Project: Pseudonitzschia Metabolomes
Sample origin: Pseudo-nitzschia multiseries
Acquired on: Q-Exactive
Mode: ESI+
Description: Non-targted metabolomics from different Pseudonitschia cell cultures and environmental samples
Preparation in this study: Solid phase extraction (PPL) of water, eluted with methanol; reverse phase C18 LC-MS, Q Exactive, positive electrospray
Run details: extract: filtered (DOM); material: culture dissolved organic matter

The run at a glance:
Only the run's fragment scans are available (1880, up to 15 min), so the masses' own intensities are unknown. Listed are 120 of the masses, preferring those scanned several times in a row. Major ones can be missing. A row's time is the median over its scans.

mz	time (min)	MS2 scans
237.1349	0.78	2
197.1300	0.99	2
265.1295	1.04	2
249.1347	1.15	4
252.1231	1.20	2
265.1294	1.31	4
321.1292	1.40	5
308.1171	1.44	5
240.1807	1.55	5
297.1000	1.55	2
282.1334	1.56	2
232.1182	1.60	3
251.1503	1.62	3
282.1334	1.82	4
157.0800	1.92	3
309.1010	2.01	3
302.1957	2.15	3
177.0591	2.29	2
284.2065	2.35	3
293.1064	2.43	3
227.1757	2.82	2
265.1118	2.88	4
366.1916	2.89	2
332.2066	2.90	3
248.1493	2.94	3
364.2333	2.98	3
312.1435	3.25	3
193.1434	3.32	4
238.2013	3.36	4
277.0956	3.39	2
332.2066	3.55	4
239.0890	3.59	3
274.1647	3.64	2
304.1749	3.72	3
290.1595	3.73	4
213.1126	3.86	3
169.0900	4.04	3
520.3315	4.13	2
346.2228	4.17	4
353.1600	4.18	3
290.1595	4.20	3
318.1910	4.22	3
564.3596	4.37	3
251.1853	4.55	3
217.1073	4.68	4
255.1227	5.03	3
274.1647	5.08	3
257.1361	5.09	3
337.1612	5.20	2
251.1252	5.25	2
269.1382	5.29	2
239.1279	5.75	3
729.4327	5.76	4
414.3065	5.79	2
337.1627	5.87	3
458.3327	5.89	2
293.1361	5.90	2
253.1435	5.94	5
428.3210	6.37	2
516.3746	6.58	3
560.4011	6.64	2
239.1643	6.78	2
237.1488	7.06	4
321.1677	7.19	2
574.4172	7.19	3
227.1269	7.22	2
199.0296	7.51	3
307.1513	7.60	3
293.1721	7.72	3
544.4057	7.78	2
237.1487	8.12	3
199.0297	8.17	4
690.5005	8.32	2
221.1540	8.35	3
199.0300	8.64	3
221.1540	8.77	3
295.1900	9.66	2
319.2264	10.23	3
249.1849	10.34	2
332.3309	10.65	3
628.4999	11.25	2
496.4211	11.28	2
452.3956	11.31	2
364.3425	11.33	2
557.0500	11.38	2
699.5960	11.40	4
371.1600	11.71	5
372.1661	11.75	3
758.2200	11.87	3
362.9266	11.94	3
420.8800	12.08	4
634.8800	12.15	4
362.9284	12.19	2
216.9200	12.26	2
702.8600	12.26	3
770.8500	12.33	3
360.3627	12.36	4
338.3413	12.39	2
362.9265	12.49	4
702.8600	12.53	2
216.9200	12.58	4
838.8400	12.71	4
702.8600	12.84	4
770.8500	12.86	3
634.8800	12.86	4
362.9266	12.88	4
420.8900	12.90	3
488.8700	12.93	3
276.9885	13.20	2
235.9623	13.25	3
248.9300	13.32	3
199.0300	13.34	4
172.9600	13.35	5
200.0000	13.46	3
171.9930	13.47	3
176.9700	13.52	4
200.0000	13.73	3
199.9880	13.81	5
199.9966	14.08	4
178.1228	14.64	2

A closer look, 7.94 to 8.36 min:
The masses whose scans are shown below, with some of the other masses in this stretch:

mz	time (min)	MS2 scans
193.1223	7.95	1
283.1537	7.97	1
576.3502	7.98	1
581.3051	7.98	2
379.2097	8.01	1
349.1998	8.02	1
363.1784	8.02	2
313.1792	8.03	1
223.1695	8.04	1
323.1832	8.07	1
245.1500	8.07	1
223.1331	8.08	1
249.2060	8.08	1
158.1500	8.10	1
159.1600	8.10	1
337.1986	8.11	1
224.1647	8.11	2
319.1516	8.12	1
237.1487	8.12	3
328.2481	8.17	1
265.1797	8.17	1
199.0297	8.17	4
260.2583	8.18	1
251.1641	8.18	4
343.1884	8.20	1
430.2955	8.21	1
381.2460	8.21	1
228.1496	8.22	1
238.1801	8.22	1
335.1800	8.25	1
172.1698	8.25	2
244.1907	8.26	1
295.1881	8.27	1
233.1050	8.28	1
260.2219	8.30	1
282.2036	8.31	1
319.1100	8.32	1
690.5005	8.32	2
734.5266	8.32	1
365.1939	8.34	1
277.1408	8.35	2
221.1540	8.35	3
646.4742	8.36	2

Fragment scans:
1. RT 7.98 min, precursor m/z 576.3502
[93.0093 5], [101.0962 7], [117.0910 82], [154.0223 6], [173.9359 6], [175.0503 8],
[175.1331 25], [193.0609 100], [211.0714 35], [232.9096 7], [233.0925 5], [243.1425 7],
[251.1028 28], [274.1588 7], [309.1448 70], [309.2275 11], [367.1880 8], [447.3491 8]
Likely formula C27H46N2O10 ([M+NH4]+, ion C27H50N3O10+). This ion alone may not settle the call. Confidence 0.74.

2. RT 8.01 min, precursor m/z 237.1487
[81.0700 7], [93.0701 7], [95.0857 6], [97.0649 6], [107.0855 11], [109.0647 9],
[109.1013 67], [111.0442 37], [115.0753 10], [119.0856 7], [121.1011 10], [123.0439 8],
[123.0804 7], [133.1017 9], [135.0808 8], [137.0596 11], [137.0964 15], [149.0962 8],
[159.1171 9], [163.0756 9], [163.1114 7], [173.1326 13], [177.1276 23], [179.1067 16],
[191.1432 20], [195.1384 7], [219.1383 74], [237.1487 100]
The ion is C14H21O3+. Confidence 1.00.

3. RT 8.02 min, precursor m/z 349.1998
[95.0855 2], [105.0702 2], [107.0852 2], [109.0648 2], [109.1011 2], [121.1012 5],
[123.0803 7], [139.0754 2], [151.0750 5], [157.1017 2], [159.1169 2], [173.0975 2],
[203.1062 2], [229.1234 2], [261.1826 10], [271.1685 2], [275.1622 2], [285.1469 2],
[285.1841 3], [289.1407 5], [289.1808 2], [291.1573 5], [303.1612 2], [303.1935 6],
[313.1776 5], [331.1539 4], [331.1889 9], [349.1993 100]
Neutral losses: H2O to 331.1889, CH2O2 to 303.1935, CH2O2 + H2O to 285.1841. The ion is C20H29O5+. A better scan would help confirm this.

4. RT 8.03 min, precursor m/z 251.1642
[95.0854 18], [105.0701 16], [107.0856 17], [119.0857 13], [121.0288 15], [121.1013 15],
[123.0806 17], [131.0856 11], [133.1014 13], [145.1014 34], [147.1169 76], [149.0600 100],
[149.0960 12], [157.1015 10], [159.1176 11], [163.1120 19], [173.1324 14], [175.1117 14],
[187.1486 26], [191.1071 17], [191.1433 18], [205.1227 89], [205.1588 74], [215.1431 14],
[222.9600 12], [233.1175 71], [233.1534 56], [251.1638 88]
Likely formula C15H22O3 ([M+H]+, ion C15H23O3+). Confidence 0.94.

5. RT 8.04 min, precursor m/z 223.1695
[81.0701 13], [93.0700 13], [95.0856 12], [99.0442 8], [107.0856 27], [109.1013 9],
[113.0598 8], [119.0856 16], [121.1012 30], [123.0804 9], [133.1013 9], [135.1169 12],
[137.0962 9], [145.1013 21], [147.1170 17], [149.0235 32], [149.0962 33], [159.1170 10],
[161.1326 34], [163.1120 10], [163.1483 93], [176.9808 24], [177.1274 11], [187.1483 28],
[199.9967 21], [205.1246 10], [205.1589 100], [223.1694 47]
The ion is C14H23O2+. Confidence 1.00.

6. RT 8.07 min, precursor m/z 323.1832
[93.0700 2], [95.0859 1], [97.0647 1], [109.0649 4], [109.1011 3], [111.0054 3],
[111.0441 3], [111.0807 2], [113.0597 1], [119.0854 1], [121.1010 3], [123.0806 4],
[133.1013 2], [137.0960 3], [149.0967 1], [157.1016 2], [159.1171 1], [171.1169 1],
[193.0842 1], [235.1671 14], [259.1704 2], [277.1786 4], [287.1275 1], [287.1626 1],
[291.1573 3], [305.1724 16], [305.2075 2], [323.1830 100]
Neutral losses: H2O to 305.1724, CH4O to 291.1573, CH2O2 to 277.1786. Best ion formula, uncertain: C16H28NaO5+. Confidence 0.80.

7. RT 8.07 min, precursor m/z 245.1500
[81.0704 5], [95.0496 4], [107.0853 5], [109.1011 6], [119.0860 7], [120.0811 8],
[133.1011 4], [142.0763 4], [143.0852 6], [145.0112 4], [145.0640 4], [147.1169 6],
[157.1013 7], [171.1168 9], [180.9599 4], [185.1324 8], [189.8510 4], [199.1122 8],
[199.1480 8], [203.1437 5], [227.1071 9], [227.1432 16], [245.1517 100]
Small ions: 147.1169 C11H15+, 119.0860 C9H11+, 109.1011 C8H13+, 107.0853 C8H11+, 81.0704 C6H9+.

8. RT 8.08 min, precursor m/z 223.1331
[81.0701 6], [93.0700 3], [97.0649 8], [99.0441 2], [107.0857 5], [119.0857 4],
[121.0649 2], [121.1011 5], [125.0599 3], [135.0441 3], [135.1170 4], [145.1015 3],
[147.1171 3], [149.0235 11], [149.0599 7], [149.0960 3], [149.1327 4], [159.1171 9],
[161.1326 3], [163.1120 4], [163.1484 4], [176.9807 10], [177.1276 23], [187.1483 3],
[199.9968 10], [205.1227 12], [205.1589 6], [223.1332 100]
Neutral losses: H2O to 205.1227, CH2O2 to 177.1276, C2H4O2 to 163.1120, CH2O2 + H2O to 159.1171. Likely formula C13H18O3 ([M+H]+, ion C13H19O3+). Confidence 0.75.

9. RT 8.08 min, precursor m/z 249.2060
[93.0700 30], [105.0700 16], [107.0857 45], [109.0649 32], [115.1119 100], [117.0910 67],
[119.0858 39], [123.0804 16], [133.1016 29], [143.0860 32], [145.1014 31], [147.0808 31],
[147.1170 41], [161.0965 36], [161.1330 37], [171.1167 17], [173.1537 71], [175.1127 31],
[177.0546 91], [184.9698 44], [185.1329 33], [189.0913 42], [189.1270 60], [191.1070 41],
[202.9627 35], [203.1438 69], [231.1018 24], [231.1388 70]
Likely formula C13H28O4 ([M+H]+, ion C13H29O4+).

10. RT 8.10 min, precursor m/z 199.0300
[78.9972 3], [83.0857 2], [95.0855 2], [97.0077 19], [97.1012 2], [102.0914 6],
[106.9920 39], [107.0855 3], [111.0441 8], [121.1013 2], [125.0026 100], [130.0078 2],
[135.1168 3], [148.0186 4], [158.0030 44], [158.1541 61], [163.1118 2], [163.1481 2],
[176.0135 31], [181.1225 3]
Unassigned.

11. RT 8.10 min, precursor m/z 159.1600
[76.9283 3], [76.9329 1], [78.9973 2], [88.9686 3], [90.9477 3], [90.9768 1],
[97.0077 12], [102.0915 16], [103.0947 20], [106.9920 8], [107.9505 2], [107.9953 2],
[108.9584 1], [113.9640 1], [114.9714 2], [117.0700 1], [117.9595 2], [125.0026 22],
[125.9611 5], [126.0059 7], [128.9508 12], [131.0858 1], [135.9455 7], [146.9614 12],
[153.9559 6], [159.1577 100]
Small ions: 102.0915 C5H12NO+.

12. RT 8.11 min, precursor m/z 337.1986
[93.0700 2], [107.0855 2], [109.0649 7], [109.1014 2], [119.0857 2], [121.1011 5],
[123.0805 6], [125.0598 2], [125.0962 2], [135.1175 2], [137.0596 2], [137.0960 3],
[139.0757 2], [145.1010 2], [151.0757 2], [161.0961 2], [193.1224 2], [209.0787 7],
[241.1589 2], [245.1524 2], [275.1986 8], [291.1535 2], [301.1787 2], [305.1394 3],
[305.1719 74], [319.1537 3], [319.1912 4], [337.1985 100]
Neutral losses: CH4O to 305.1719. Likely formula C17H30O5 ([M+Na]+, ion C17H30NaO5+). Confidence 0.81.

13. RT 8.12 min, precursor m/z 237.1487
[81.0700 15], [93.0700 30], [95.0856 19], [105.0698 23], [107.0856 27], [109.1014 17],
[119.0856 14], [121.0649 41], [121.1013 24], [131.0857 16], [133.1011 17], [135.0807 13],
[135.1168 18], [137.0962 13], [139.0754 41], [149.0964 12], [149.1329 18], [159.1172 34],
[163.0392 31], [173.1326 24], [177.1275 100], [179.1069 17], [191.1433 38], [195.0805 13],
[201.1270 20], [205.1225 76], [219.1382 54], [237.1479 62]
Likely formula C14H20O3 ([M+H]+, ion C14H21O3+). Confidence 0.88.

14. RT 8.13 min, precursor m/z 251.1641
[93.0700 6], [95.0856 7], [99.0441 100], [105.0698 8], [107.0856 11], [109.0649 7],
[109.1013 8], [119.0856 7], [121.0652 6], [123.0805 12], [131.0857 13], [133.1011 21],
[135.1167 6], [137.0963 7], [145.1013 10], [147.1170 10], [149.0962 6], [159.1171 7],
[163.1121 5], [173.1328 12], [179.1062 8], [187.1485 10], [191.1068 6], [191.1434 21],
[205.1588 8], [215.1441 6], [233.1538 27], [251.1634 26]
The ion is C15H23O3+. Confidence 1.00.

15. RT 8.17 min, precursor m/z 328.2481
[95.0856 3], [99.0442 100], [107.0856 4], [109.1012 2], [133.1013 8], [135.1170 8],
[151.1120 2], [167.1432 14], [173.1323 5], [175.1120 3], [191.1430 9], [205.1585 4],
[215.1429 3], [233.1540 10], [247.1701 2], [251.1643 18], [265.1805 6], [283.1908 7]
Best ion formula, uncertain: C18H34NO4+. This ion alone may not settle the call. Confidence 0.58.

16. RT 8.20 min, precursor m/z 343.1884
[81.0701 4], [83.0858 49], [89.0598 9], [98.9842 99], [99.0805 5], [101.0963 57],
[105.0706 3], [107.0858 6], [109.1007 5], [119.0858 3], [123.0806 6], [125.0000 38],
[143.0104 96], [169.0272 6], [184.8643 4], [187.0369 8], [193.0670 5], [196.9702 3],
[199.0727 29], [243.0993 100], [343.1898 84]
[M+H]+ of C14H31O7P; best candidate, uncertain: bis(2-butoxyethyl) 2-hydroxyethyl phosphate, CCCCOCCOP(=O)(OCCO)OCCOCCCC. Confidence 0.63. Class: Organic phosphoric acids and derivatives.
Candidates for C14H31O7P [M+H]+, with the chance of each: bis(2-butoxyethyl) 2-hydroxyethyl phosphate, CCCCOCCOP(=O)(OCCO)OCCOCCCC 0.63; CCCCOCCOCCOP(=O)(O)OCCOCCCC (in silico) 0.05; not listed 0.32

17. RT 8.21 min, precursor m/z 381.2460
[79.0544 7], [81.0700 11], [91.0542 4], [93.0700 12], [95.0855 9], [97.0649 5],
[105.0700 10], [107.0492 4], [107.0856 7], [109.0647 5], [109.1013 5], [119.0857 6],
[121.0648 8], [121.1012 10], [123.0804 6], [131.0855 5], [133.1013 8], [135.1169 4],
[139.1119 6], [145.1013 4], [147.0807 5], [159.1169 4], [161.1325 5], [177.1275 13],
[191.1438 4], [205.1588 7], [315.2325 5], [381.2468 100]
Small ions: 121.1012 C9H13+, 105.0700 C8H9+, 95.0855 C7H11+, 93.0700 C7H9+, 81.0700 C6H9+. Tentative formulas, best first: C22H37O3S+ 0.51.

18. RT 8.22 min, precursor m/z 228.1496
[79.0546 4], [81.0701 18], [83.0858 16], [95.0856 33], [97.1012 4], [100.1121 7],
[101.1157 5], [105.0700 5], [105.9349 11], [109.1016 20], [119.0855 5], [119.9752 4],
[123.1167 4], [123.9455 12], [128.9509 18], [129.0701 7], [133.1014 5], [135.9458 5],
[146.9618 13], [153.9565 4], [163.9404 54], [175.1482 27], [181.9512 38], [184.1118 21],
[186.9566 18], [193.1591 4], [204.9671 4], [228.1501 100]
Best ion formula, uncertain: C14H18N3+. A better scan would help confirm this.

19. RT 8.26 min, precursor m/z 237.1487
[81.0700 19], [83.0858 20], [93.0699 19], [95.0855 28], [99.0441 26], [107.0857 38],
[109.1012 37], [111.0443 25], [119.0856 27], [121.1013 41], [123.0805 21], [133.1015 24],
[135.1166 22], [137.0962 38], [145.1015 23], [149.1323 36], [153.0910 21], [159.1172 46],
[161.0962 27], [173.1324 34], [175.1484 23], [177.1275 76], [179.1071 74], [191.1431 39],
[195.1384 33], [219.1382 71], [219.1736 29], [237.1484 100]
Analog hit: Dihydroartemisinin | CC1CCC2C(C)C(O)OC3OC4(C)CCC1C32OO4 | [M+H-2H2O]+ | delta -12.0000 | -C. Ion formula C14H21O3+. The link is tentative.

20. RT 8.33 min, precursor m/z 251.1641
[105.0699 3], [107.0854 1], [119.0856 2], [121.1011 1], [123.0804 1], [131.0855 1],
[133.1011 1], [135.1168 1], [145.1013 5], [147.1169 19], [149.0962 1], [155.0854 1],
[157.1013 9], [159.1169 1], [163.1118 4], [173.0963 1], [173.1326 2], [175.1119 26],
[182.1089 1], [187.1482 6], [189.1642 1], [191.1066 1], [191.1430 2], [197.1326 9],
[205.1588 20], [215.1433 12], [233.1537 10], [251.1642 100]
Level 3: related to the [M+H]+ ion of parthenolide, C=C1C(=O)OC2C1CCC(C)=CCCC1(C)OC21, with +H2 (+2.0157 Da). Likely C15H22O3, observed as [M+H]+. The formula is firmer than the structure.

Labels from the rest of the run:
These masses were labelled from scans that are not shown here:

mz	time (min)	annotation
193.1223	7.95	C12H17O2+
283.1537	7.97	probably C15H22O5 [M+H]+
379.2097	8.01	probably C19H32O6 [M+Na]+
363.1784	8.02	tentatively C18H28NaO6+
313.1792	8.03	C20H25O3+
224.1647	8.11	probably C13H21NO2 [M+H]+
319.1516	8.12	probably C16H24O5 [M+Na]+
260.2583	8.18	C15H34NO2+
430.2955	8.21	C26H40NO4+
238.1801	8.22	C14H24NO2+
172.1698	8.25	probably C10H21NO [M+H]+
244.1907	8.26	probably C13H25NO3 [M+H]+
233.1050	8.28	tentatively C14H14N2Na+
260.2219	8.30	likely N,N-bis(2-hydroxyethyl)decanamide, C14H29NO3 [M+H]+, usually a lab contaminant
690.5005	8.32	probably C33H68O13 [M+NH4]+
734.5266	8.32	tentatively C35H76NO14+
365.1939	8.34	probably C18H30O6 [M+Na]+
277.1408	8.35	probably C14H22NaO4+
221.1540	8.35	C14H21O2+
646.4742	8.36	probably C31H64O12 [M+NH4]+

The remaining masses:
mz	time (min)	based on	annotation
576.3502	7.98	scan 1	probably C27H46N2O10 [M+NH4]+
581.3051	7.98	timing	probably [M+Na]+ of the molecule that gives 576.3502 (C27H46N2O10)
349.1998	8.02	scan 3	probably C20H29O5+
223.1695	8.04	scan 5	C14H23O2+
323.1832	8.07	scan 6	tentatively C16H28NaO5+
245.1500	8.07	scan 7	unlabelled
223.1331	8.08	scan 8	probably C13H18O3 [M+H]+
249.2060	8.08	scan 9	probably C13H28O4 [M+H]+
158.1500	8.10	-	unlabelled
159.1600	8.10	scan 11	unlabelled
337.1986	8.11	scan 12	probably C17H30O5 [M+Na]+
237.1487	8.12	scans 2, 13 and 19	probably C14H20O3 [M+H]+
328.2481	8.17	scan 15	tentatively C18H34NO4+
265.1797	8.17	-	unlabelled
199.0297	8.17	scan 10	unlabelled
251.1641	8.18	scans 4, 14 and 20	probably C15H22O3 [M+H]+
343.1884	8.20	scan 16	tentatively bis(2-butoxyethyl) 2-hydroxyethyl phosphate, C14H31O7P [M+H]+, usually a lab contaminant
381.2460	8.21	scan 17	unlabelled
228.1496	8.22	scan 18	tentatively C14H18N3+
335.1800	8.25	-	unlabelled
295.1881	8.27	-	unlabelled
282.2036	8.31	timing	probably [M+Na]+ of the molecule that gives 260.2219 (likely N,N-bis(2-hydroxyethyl)decanamide), usually a lab contaminant
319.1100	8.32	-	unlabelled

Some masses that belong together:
- At 7.98 min, 2 masses probably come from one molecule, C27H46N2O10: 576.3502 [M+NH4]+ and 581.3051 [M+Na]+.
- At 8.30 min, 2 masses probably come from one molecule, likely N,N-bis(2-hydroxyethyl)decanamide (C14H29NO3), usually a lab contaminant: 260.2219 [M+H]+ and 282.2036 [M+Na]+.